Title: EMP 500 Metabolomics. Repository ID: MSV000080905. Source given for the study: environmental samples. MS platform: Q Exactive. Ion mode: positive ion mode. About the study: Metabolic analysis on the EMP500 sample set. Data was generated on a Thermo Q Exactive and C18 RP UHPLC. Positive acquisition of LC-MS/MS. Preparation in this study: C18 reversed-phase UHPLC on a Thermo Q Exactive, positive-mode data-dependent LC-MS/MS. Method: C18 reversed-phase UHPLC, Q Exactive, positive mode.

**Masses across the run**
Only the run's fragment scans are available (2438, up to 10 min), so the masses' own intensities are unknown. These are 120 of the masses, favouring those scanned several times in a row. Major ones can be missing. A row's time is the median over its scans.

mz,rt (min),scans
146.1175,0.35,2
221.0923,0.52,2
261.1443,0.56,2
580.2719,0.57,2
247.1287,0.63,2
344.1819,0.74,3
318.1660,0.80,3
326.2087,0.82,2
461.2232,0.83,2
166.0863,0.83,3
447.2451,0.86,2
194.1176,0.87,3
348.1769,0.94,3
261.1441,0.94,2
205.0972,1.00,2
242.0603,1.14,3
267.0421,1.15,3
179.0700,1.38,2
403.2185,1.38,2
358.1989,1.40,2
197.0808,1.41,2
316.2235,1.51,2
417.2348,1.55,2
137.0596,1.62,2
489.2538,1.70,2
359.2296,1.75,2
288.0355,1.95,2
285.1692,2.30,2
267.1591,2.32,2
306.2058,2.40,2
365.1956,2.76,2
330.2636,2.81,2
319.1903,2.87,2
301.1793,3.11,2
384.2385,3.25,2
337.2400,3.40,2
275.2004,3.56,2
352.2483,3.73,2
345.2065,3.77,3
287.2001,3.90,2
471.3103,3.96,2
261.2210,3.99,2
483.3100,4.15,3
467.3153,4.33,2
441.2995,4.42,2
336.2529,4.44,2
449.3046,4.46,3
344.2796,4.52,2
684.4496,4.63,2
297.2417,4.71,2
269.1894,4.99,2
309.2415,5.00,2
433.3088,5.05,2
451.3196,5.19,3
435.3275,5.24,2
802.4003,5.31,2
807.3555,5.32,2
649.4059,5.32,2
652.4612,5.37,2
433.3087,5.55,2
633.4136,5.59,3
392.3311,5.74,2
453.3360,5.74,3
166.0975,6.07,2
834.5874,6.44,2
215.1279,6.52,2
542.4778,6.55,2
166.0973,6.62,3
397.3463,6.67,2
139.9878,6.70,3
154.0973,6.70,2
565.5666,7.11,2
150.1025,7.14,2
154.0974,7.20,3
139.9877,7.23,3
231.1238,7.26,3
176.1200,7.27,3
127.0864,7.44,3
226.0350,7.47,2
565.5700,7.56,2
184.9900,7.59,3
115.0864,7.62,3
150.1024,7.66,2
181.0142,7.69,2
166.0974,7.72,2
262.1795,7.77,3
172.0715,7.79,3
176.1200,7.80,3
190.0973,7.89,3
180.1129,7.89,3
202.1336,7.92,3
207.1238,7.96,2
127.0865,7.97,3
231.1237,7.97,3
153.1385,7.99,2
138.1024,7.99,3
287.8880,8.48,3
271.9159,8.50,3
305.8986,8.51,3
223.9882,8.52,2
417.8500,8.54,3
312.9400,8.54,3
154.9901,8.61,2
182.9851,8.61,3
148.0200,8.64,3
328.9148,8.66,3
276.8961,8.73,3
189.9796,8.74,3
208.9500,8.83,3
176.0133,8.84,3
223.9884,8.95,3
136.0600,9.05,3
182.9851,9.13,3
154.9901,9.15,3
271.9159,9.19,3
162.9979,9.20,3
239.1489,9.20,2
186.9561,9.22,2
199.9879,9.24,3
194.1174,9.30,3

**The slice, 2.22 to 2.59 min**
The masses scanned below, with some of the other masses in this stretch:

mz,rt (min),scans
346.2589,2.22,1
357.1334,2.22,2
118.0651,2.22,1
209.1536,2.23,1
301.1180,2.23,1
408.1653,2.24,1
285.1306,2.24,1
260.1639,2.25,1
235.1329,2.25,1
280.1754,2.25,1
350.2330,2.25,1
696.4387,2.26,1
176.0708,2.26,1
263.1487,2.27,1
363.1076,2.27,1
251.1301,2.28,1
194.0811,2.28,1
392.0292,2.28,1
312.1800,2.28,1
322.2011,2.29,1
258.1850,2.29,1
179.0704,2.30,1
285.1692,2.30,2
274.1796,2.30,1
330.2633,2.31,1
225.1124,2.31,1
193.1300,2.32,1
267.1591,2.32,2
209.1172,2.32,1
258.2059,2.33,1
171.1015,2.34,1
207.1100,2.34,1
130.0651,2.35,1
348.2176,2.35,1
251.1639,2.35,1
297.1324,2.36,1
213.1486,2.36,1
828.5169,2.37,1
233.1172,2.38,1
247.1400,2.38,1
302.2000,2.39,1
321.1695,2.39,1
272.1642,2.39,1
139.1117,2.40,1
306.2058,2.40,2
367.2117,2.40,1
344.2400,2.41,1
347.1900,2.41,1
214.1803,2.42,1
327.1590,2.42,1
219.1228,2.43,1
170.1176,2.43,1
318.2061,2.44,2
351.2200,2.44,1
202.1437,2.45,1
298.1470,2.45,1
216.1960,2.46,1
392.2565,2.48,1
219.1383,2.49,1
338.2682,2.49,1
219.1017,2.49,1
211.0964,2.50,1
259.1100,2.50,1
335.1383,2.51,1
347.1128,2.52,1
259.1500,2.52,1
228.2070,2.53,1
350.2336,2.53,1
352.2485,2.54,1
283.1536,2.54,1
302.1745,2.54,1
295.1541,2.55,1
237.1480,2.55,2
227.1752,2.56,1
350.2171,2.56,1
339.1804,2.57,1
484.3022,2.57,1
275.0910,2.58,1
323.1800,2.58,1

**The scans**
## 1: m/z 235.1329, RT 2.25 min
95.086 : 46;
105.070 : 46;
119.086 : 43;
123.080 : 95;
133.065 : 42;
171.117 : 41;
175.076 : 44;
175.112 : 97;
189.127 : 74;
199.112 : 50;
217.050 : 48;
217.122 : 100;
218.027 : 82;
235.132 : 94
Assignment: Likely formula C14H18O3 ([M+H]+, ion C14H19O3+). Confidence 0.74.
Fragment ions:
  95.086 C7H11+
  105.070 C8H9+
  119.086 C9H11+
  123.080 C8H11O+
  133.065 C9H9O+
  171.117 C13H15+ (loss of CH2O2 + H2O)
  175.076 C11H11O2+ (loss of C3H8O)
  175.112 C12H15O+ (loss of C2H4O2)
  189.127 C13H17O+ (loss of CH2O2)
  199.112 C14H15O+ (loss of 2 H2O)
  217.122 C14H17O2+ (loss of H2O)
  235.132 C14H19O3+ (precursor)

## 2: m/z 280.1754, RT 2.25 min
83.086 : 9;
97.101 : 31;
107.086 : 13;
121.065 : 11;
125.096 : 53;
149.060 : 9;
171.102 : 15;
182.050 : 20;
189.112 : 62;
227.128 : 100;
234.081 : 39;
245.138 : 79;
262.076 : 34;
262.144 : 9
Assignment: Likely formula C12H22O6 ([M+NH4]+, ion C12H26NO6+). Confidence 0.95.
Fragment ions:
  83.086 C6H11+
  97.101 C7H13+
  107.086 C8H11+
  121.065 C8H9O+
  125.096 C8H13O+
  149.060 C9H9O2+
  171.102 C9H15O3+
  189.112 C9H17O4+ (loss of C3H9NO2)
  227.128 C12H19O4+ (loss of 2 H2O + NH3)
  245.138 C12H21O5+ (loss of H2O + NH3)

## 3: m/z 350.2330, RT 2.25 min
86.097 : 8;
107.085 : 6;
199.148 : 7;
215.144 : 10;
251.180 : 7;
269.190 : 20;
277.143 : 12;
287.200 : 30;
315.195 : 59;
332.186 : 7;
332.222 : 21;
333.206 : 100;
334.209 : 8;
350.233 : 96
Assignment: Ion formula C20H32NO4+; adduct and structure open. Confidence 1.00.
Fragment ions:
  107.085 C8H11+
  199.148 C15H19+
  215.144 C15H19O+
  251.180 C19H23+
  269.190 C19H25O+
  277.143 C16H21O4+ (loss of C4H11N)
  287.200 C19H27O2+ (loss of CH5NO2)
  315.195 C20H27O3+ (loss of H2O + NH3)
  332.222 C20H30NO3+ (loss of H2O)
  333.206 C20H29O4+ (loss of NH3)
  350.233 C20H32NO4+ (precursor)

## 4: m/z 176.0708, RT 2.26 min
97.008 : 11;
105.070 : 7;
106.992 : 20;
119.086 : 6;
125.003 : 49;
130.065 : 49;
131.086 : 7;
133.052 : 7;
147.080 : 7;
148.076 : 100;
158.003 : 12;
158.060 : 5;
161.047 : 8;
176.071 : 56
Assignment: Ion formula C10H10NO2+; adduct and structure open. Confidence 0.98.
Fragment ions:
  105.070 C8H9+ (loss of C2HNO2)
  130.065 C9H8N+ (loss of CH2O2)
  148.076 C9H10NO+ (loss of CO)
  158.060 C10H8NO+ (loss of H2O)
  176.071 C10H10NO2+ (precursor)

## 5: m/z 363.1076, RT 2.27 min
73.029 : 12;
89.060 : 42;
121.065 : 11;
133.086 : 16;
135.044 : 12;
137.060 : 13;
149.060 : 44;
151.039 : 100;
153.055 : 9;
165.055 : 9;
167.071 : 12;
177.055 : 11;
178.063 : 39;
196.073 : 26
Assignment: Likely formula C18H18O8 ([M+H]+, ion C18H19O8+). Confidence 0.84.
Fragment ions:
  73.029 C3H5O2+
  89.060 C4H9O2+
  121.065 C8H9O+
  135.044 C8H7O2+
  137.060 C8H9O2+
  149.060 C9H9O2+
  151.039 C8H7O3+
  153.055 C8H9O3+
  165.055 C9H9O3+
  167.071 C9H11O3+
  177.055 C10H9O3+
  178.063 C10H10O3+•
  196.073 C10H12O4+•
Candidates for C18H18O8 [M+H]+, with the chance of each:
  COc1cc(C(=O)C(CO)Oc2ccc(C(=O)O)cc2OC)ccc1O (in silico) (0.18)
  something else (0.82)

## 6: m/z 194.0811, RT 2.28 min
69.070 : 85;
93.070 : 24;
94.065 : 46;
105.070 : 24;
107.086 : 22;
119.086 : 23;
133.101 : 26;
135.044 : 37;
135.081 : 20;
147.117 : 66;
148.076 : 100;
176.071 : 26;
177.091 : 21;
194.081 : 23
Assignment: Ion formula C10H12NO3+; adduct and structure open. Confidence 0.99.
Fragment ions:
  69.070 C5H9+
  93.070 C7H9+
  94.065 C6H8N+
  105.070 C8H9+ (loss of C2H3NO3)
  107.086 C8H11+ (loss of C2HNO3)
  119.086 C9H11+ (loss of CHNO3)
  135.044 C8H7O2+ (loss of C2H5NO)
  135.081 C9H11O+ (loss of CHNO2)
  148.076 C9H10NO+ (loss of CH2O2)
  176.071 C10H10NO2+ (loss of H2O)
  194.081 C10H12NO3+ (precursor)

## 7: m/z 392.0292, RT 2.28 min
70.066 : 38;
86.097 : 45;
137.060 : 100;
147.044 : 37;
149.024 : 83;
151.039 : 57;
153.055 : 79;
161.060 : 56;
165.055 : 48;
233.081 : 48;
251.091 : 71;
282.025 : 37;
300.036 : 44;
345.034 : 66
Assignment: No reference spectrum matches. No confident formula. Fragments with one fitting formula: 153.055 C8H9O3+, 86.097 C5H12N+, 70.066 C4H8N+. Often a marker: 86.097 (leucine or isoleucine immonium), 70.066 (proline immonium); isomers are possible.

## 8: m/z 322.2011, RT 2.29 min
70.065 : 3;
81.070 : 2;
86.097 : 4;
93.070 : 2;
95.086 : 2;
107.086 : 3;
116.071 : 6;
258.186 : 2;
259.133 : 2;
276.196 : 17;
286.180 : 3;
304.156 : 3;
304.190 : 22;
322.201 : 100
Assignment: Likely formula C18H27NO4 ([M+H]+, ion C18H28NO4+). Confidence 0.82.
Fragment ions:
  70.065 C4H8N+
  81.070 C6H9+
  86.097 C5H12N+
  93.070 C7H9+
  95.086 C7H11+
  107.086 C8H11+
  116.071 C5H10NO2+
  258.186 C17H24NO+ (loss of CH2O2 + H2O)
  259.133 C16H19O3+
  276.196 C17H26NO2+ (loss of CH2O2)
  286.180 C18H24NO2+ (loss of 2 H2O)
  304.190 C18H26NO3+ (loss of H2O)
  322.201 C18H28NO4+ (precursor)

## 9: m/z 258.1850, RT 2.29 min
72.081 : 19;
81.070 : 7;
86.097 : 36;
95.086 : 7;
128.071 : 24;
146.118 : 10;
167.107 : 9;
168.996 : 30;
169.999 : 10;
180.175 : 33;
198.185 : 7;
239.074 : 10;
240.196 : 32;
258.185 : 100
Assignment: Best ion formula, uncertain: C17H24NO+.

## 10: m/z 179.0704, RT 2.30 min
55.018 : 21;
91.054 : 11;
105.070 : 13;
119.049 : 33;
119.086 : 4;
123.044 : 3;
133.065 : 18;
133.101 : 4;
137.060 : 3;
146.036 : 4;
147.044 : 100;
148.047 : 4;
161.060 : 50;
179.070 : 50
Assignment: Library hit: Coniferyl aldehyde; C10H10O3; [M+H]+; COc1cc(C=CC=O)ccc1O. Compound class: Benzenoids / Phenols.
Fragment ions:
  55.018 C3H3O+
  91.054 C7H7+ benzyl/tropylium
  105.070 C8H9+ (loss of C2H2O3)
  119.049 C8H7O+ (loss of C2H4O2)
  123.044 C7H7O2+ from *c1ccc(O)c(OC)c1
  133.065 C9H9O+ (loss of CH2O2)
  137.060 C8H9O2+ (loss of C2H2O)
  147.044 C9H7O2+ coumaroyl acylium
  161.060 C10H9O2+ (loss of H2O)
  179.070 C10H11O3+ (precursor)

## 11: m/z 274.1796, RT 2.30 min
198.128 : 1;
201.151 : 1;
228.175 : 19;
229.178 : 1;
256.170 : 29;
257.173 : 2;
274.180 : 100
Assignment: Likely formula C17H23NO2 ([M+H]+, ion C17H24NO2+). Confidence 0.78.
Fragment ions:
  228.175 C16H22N+ (loss of CH2O2)
  256.170 C17H22NO+ (loss of H2O)
  274.180 C17H24NO2+ (precursor)
Candidates for C17H23NO2 [M+H]+, with the chance of each:
  CCC1C2CCCCn3ccc(c32)C2C(C)C(=O)OC12 (0.12)
  something else (0.88)

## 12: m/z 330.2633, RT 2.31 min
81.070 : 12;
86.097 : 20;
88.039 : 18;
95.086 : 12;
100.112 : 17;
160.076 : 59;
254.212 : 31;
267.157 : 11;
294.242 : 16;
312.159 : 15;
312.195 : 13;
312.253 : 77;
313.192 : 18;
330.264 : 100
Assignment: Likely formula C18H35NO4 ([M+H]+, ion C18H36NO4+). Confidence 0.82.
Fragment ions:
  81.070 C6H9+
  86.097 C5H12N+
  88.039 C3H6NO2+
  95.086 C7H11+
  100.112 C6H14N+
  254.212 C15H28NO2+ (loss of C3H8O2)
  294.242 C18H32NO2+ (loss of 2 H2O)
  312.253 C18H34NO3+ (loss of H2O)
  330.264 C18H36NO4+ (precursor)

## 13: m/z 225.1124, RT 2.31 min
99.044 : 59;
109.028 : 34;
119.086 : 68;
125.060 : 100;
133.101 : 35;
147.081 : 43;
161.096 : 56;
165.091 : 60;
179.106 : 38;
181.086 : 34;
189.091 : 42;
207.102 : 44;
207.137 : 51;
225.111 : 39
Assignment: Likely formula C12H16O4 ([M+H]+, ion C12H17O4+). Confidence 0.82.
Fragment ions:
  99.044 C5H7O2+
  109.028 C6H5O2+
  119.086 C9H11+
  125.060 C7H9O2+
  147.081 C10H11O+ (loss of C2H6O3)
  161.096 C11H13O+ (loss of CH2O2 + H2O)
  165.091 C10H13O2+ (loss of C2H4O2)
  179.106 C11H15O2+ (loss of CH2O2)
  181.086 C10H13O3+ (loss of C2H4O)
  189.091 C12H13O2+ (loss of 2 H2O)
  207.102 C12H15O3+ (loss of H2O)
  225.111 C12H17O4+ (precursor)

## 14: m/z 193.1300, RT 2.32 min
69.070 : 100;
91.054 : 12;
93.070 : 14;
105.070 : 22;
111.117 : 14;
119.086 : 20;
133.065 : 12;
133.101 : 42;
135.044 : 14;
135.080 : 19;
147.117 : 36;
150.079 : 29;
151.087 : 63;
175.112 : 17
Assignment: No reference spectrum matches. No confident formula. Fragments with one fitting formula: 111.117 C8H15+, 69.070 C5H9+.

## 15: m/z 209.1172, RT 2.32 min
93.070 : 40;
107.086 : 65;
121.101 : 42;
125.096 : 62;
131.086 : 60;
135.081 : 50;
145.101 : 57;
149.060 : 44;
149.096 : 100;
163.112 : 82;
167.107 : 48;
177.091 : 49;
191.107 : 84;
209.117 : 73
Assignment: Ion formula C12H17O3+; adduct and structure open. Confidence 0.99.
Fragment ions:
  93.070 C7H9+
  107.086 C8H11+
  125.096 C8H13O+ (loss of C4H4O2)
  131.086 C10H11+ (loss of C2H6O3)
  135.081 C9H11O+ (loss of C3H6O2)
  149.060 C9H9O2+ (loss of C3H8O)
  149.096 C10H13O+ (loss of C2H4O2)
  163.112 C11H15O+ (loss of CH2O2)
  167.107 C10H15O2+ (loss of C2H2O)
  177.091 C11H13O2+ (loss of CH4O)
  191.107 C12H15O2+ (loss of H2O)
  209.117 C12H17O3+ (precursor)

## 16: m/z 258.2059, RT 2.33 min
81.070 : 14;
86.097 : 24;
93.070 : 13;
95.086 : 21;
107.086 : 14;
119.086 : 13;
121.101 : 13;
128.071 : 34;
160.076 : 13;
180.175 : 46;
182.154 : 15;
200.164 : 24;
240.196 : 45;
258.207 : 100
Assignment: Ion formula C14H28NO3+; adduct and structure open. Confidence 0.97.
Fragment ions:
  81.070 C6H9+
  86.097 C5H12N+
  93.070 C7H9+
  95.086 C7H11+
  107.086 C8H11+
  119.086 C9H11+
  128.071 C6H10NO2+
  180.175 C12H22N+ (loss of C2H6O3)
  182.154 C11H20NO+ (loss of C3H8O2)
  200.164 C11H22NO2+ (loss of C3H6O)
  240.196 C14H26NO2+ (loss of H2O)
  258.207 C14H28NO3+ (precursor)

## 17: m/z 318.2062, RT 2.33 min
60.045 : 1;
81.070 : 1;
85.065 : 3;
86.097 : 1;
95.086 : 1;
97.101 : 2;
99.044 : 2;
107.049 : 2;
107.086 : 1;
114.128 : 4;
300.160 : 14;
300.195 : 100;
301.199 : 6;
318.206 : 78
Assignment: Ion formula C19H28NO3+; adduct and structure open. Confidence 1.00.
Fragment ions:
  114.128 C7H16N+
  300.195 C19H26NO2+ (loss of H2O)
  318.206 C19H28NO3+ (precursor)

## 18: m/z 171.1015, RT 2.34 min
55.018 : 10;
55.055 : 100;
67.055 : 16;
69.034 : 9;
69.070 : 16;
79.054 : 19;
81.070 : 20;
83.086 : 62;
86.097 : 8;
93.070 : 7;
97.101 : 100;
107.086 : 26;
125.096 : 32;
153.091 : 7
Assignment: Ion formula C9H15O3+; adduct and structure open. Confidence 1.00. Class: Lactones.
Fragment ions:
  55.018 C3H3O+
  55.055 C4H7+
  67.055 C5H7+
  69.034 C4H5O+
  69.070 C5H9+
  79.054 C6H7+ (loss of C3H8O3)
  81.070 C6H9+ (loss of C3H6O3)
  83.086 C6H11+ (loss of C3H4O3)
  93.070 C7H9+ (loss of C2H6O3)
  97.101 C7H13+ (loss of C2H2O3)
  107.086 C8H11+ (loss of CH2O2 + H2O)
  125.096 C8H13O+ (loss of CH2O2)
  153.091 C9H13O2+ (loss of H2O)

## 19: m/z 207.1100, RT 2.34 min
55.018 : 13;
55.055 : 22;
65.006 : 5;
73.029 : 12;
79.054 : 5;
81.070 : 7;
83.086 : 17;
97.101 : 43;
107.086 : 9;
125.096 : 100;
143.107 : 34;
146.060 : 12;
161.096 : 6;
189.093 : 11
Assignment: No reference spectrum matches. No confident formula. Fragments with one fitting formula: 125.096 C8H13O+, 107.086 C8H11+, 97.101 C7H13+, 83.086 C6H11+, 81.070 C6H9+, 73.029 C3H5O2+, 55.055 C4H7+, 55.018 C3H3O+.

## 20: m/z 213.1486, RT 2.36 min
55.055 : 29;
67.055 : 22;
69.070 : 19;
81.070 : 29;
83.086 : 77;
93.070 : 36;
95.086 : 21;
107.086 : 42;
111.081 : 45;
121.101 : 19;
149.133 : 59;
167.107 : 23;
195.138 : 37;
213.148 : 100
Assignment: Ion formula C12H21O3+; adduct and structure open. Confidence 1.00.
Fragment ions:
  55.055 C4H7+
  67.055 C5H7+
  69.070 C5H9+
  81.070 C6H9+
  83.086 C6H11+
  93.070 C7H9+
  95.086 C7H11+
  107.086 C8H11+
  111.081 C7H11O+
  149.133 C11H17+ (loss of CH2O2 + H2O)
  167.107 C10H15O2+ (loss of C2H6O)
  195.138 C12H19O2+ (loss of H2O)
  213.148 C12H21O3+ (precursor)

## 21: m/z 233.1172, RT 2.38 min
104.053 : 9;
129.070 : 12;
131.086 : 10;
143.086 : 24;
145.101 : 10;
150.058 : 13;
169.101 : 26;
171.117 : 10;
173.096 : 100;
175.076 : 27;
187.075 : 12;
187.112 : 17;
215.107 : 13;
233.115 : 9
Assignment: Ion formula C14H17O3+; adduct and structure open. Confidence 1.00.
Fragment ions:
  129.070 C10H9+
  131.086 C10H11+
  143.086 C11H11+ (loss of C3H6O3)
  169.101 C13H13+ (loss of CH2O2 + H2O)
  171.117 C13H15+ (loss of CH2O3)
  173.096 C12H13O+ (loss of C2H4O2)
  175.076 C11H11O2+ (loss of C3H6O)
  187.075 C12H11O2+ (loss of C2H6O)
  187.112 C13H15O+ (loss of CH2O2)
  215.107 C14H15O2+ (loss of H2O)
  233.115 C14H17O3+ (precursor)

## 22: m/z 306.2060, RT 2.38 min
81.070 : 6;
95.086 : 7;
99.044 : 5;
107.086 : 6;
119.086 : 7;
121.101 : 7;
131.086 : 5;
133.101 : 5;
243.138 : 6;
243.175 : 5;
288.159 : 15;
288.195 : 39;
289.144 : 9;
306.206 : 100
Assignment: Ion formula C18H28NO3+; adduct and structure open. Confidence 0.98.
Fragment ions:
  81.070 C6H9+
  95.086 C7H11+
  99.044 C5H7O2+
  107.086 C8H11+
  119.086 C9H11+
  131.086 C10H11+
  243.138 C16H19O2+
  243.175 C17H23O+ (loss of CH5NO2)
  288.195 C18H26NO2+ (loss of H2O)
  306.206 C18H28NO3+ (precursor)

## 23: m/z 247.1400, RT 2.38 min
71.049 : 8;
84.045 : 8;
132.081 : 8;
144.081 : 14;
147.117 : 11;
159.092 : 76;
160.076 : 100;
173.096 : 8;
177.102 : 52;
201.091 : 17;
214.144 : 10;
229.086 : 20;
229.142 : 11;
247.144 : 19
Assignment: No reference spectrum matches. No confident formula. Fragments with one fitting formula: 84.045 C4H6NO+.

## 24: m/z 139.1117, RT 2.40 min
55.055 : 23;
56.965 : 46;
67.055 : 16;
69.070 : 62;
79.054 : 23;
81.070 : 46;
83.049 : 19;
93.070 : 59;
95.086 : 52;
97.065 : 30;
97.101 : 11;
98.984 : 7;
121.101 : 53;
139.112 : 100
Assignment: Ion formula C9H15O+; adduct and structure open. Confidence 1.00.
Fragment ions:
  55.055 C4H7+ (loss of C5H8O)
  67.055 C5H7+ (loss of C4H8O)
  69.070 C5H9+ (loss of C4H6O)
  79.054 C6H7+ (loss of C3H8O)
  81.070 C6H9+ (loss of C3H6O)
  83.049 C5H7O+ (loss of C4H8)
  93.070 C7H9+ (loss of C2H6O)
  95.086 C7H11+ (loss of C2H4O)
  97.065 C6H9O+ (loss of C3H6)
  97.101 C7H13+ (loss of C2H2O)
  139.112 C9H15O+ (precursor)

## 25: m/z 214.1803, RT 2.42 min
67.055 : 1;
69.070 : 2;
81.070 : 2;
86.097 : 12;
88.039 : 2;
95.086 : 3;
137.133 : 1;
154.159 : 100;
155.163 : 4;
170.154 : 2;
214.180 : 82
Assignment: Ion formula C12H24NO2+; adduct and structure open. Confidence 1.00.
Fragment ions:
  86.097 C5H12N+
  154.159 C10H20N+ (loss of C2H4O2)
  214.180 C12H24NO2+ (precursor)

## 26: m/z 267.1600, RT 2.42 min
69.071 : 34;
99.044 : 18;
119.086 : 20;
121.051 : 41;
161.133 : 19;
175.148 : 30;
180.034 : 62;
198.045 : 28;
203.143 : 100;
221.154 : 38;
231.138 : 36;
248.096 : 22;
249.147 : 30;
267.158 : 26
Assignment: Ion formula C15H23O4+; adduct and structure open. Confidence 0.96.
Fragment ions:
  99.044 C5H7O2+
  119.086 C9H11+
  161.133 C12H17+
  175.148 C13H19+ (loss of C2H4O4)
  203.143 C14H19O+ (loss of CH2O2 + H2O)
  221.154 C14H21O2+ (loss of CH2O2)
  231.138 C15H19O2+ (loss of 2 H2O)
  249.147 C15H21O3+ (loss of H2O)
  267.158 C15H23O4+ (precursor)

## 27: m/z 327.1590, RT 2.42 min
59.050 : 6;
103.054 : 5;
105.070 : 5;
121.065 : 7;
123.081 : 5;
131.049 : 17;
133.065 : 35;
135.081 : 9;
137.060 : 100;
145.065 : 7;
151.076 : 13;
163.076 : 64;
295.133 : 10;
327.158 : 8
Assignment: Ion formula C20H23O4+; adduct and structure open. Confidence 1.00.
Fragment ions:
  59.050 C3H7O+
  103.054 C8H7+
  105.070 C8H9+
  121.065 C8H9O+
  123.081 C8H11O+
  131.049 C9H7O+
  133.065 C9H9O+
  135.081 C9H11O+
  137.060 C8H9O2+
  145.065 C10H9O+
  151.076 C9H11O2+
  163.076 C10H11O2+
  295.133 C19H19O3+ (loss of CH4O)
  327.158 C20H23O4+ (precursor)

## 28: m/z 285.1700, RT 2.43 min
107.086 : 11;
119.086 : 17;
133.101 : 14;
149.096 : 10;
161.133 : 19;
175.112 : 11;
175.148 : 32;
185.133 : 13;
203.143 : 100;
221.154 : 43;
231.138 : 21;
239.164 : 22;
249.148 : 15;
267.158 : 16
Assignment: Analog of Deoxyartemisinin (CC1CCC2C(C)C(=O)OC3OC4(C)CCC1C32O4); mass difference +18.0106, +H2O. (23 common, 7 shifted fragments) That gives C15H25O5+. The link is tentative.
Fragment ions:
  107.086 C8H11+
  119.086 C9H11+
  149.096 C10H13O+
  161.133 C12H17+
  175.112 C12H15O+
  175.148 C13H19+
  185.133 C14H17+
  203.143 C14H19O+
  221.154 C14H21O2+ (loss of CH2O2 + H2O)
  231.138 C15H19O2+ (loss of 3 H2O)
  239.164 C14H23O3+ (loss of CH2O2)
  249.148 C15H21O3+ (loss of 2 H2O)

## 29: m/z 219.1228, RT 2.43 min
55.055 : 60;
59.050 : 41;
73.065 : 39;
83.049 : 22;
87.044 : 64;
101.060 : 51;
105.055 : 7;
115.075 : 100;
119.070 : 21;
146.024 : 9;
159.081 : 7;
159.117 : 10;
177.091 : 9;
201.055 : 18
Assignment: Likely formula C10H18O5 ([M+H]+, ion C10H19O5+). Confidence 0.96.
Fragment ions:
  55.055 C4H7+
  59.050 C3H7O+
  73.065 C4H9O+
  83.049 C5H7O+
  87.044 C4H7O2+
  101.060 C5H9O2+
  105.055 C4H9O3+
  115.075 C6H11O2+
  119.070 C5H11O3+
Candidates for C10H18O5 [M+H]+, with the chance of each:
  3-(3-hydroxypentanoyloxy)pentanoic acid, CCC(O)CC(=O)OC(CC)CC(=O)O (0.04)
  methyl 3-(3-hydroxybutanoyloxy)pentanoate, CCC(CC(=O)OC)OC(=O)CC(C)O (0.04)
  3-(3-hydroxyhexanoyloxy)butanoic acid, CCCC(O)CC(=O)OC(C)CC(=O)O (0.04)
  something else (0.88)

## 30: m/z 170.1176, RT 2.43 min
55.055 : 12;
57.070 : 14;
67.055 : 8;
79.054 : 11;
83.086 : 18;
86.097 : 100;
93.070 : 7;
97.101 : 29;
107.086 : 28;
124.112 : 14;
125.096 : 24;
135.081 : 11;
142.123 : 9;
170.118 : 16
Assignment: Ion formula C9H16NO2+; adduct and structure open. Confidence 0.97.
Fragment ions:
  55.055 C4H7+
  57.070 C4H9+
  67.055 C5H7+
  79.054 C6H7+ (loss of C3H9NO2)
  83.086 C6H11+ (loss of C3H5NO2)
  86.097 C5H12N+ (loss of C4H4O2)
  93.070 C7H9+ (loss of C2H7NO2)
  97.101 C7H13+ (loss of C2H3NO2)
  107.086 C8H11+ (loss of CH5NO2)
  124.112 C8H14N+ (loss of CH2O2)
  125.096 C8H13O+ (loss of CH3NO)
  135.081 C9H11O+ (loss of H2O + NH3)
  142.123 C8H16NO+ (loss of CO)
  170.118 C9H16NO2+ (precursor)

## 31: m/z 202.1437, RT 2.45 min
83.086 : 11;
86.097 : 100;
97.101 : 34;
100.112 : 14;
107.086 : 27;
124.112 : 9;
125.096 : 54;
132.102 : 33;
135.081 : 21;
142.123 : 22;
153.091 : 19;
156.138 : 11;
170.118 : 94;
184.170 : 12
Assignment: Likely formula C10H19NO3 ([M+H]+, ion C10H20NO3+). Confidence 0.85.
Fragment ions:
  83.086 C6H11+
  86.097 C5H12N+
  97.101 C7H13+
  100.112 C6H14N+
  107.086 C8H11+
  124.112 C8H14N+ (loss of C2H6O3)
  125.096 C8H13O+ (loss of C2H7NO2)
  132.102 C6H14NO2+ (loss of C4H6O)
  135.081 C9H11O+
  142.123 C8H16NO+ (loss of C2H4O2)
  153.091 C9H13O2+
  156.138 C9H18NO+ (loss of CH2O2)
  170.118 C9H16NO2+ (loss of CH4O)

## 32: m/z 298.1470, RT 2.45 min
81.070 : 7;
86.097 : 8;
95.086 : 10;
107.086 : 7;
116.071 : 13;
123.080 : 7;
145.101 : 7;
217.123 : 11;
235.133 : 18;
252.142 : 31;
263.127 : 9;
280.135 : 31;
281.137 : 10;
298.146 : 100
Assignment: Best ion formula, uncertain: C15H24NO3S+. Confidence 0.80.
Fragment ions:
  81.070 C6H9+
  86.097 C5H12N+
  95.086 C7H11+
  107.086 C8H11+
  116.071 C5H10NO2+
  123.080 C8H11O+
  217.123 C14H17O2+
  235.133 C14H19O3+ (loss of CH5NS)
  252.142 C14H22NOS+ (loss of CH2O2)
  280.135 C15H22NO2S+ (loss of H2O)
  298.146 C15H24NO3S+ (precursor)

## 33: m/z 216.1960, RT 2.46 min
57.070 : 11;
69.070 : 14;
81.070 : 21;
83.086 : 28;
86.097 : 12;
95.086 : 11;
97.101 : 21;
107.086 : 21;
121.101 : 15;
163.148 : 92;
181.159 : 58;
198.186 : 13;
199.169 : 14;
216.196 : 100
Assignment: Ion formula C12H26NO2+; adduct and structure open. Confidence 1.00.
Fragment ions:
  57.070 C4H9+
  69.070 C5H9+
  81.070 C6H9+
  83.086 C6H11+
  86.097 C5H12N+
  95.086 C7H11+
  97.101 C7H13+
  107.086 C8H11+
  163.148 C12H19+ (loss of 2 H2O + NH3)
  181.159 C12H21O+ (loss of H2O + NH3)
  198.186 C12H24NO+ (loss of H2O)
  199.169 C12H23O2+ (loss of NH3)
  216.196 C12H26NO2+ (precursor)

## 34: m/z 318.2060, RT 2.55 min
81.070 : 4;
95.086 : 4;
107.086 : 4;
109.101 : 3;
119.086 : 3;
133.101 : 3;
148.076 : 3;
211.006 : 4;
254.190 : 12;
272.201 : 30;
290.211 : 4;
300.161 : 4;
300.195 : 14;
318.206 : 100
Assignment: Ion formula C19H28NO3+; adduct and structure open. Confidence 0.98.
Fragment ions:
  81.070 C6H9+
  95.086 C7H11+
  107.086 C8H11+
  109.101 C8H13+
  119.086 C9H11+
  148.076 C9H10NO+
  254.190 C18H24N+ (loss of CH2O2 + H2O)
  272.201 C18H26NO+ (loss of CH2O2)
  290.211 C18H28NO2+ (loss of CO)
  300.195 C19H26NO2+ (loss of H2O)
  318.206 C19H28NO3+ (precursor)

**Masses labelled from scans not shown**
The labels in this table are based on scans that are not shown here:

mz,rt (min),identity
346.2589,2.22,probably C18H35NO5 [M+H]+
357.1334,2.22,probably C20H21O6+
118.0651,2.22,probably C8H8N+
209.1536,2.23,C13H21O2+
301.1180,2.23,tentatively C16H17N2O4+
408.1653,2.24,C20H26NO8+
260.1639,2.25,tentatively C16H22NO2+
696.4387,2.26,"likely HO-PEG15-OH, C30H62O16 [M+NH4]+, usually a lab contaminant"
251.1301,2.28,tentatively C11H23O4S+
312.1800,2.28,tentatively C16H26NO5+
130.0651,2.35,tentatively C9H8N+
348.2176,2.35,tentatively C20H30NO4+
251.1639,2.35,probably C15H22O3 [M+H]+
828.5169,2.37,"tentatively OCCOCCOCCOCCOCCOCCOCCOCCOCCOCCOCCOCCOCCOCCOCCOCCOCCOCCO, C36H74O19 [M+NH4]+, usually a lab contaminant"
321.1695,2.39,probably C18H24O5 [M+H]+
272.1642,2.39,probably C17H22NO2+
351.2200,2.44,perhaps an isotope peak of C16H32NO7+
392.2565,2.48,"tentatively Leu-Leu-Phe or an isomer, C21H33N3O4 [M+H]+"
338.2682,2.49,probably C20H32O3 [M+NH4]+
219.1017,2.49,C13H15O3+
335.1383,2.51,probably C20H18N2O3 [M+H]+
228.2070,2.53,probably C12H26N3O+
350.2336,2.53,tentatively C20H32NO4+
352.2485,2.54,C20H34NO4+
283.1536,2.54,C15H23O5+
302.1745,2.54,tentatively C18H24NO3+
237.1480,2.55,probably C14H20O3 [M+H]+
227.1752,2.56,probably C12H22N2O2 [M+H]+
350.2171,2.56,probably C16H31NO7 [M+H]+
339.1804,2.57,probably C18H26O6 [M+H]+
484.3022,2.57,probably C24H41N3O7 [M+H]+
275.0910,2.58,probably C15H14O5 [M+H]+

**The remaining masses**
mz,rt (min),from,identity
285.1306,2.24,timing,probably [M+Na]+ of the molecule that gives 280.1754 (C12H22O6)
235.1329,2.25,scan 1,probably C14H18O3 [M+H]+
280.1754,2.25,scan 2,probably C12H22O6 [M+NH4]+
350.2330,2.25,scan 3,C20H32NO4+
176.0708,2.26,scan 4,C10H10NO2+
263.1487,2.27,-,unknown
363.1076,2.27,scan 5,probably C18H18O8 [M+H]+
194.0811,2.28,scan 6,C10H12NO3+
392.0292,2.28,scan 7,unknown
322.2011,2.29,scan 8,probably C18H27NO4 [M+H]+
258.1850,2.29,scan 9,tentatively C17H24NO+
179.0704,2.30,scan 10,"putatively Coniferyl aldehyde, C10H10O3 [M+H]+"
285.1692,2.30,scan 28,C15H25O5+
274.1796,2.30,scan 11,probably C17H23NO2 [M+H]+
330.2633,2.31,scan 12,probably C18H35NO4 [M+H]+
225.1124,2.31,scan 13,probably C12H16O4 [M+H]+
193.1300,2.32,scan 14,unknown
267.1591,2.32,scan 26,C15H23O4+
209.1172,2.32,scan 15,C12H17O3+
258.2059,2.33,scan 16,C14H28NO3+
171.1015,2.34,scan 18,C9H15O3+
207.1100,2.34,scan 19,unknown
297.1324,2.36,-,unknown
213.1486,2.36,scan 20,C12H21O3+
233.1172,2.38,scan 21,C14H17O3+
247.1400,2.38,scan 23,unknown
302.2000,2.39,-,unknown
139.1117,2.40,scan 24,C9H15O+
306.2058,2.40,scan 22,C18H28NO3+
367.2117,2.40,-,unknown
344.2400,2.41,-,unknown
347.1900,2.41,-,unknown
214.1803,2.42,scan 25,C12H24NO2+
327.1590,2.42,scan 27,C20H23O4+
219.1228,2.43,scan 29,probably C10H18O5 [M+H]+
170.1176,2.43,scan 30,C9H16NO2+
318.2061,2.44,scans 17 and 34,C19H28NO3+
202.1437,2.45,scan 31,probably C10H19NO3 [M+H]+
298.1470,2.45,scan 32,tentatively C15H24NO3S+
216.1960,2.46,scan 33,C12H26NO2+
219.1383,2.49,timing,probably [M+H-H2O]+ of the molecule that gives 237.1480 (C14H20O3)
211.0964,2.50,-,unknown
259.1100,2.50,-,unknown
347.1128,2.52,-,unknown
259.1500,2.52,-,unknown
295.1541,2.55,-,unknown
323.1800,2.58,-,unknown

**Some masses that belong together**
- At 2.25 min, 2 masses probably come from one molecule, C12H22O6: 280.1754 [M+NH4]+ and 285.1306 [M+Na]+.
- At 2.55 min, 2 masses probably come from one molecule, C14H20O3: 237.1480 [M+H]+ and 219.1383 [M+H-H2O]+.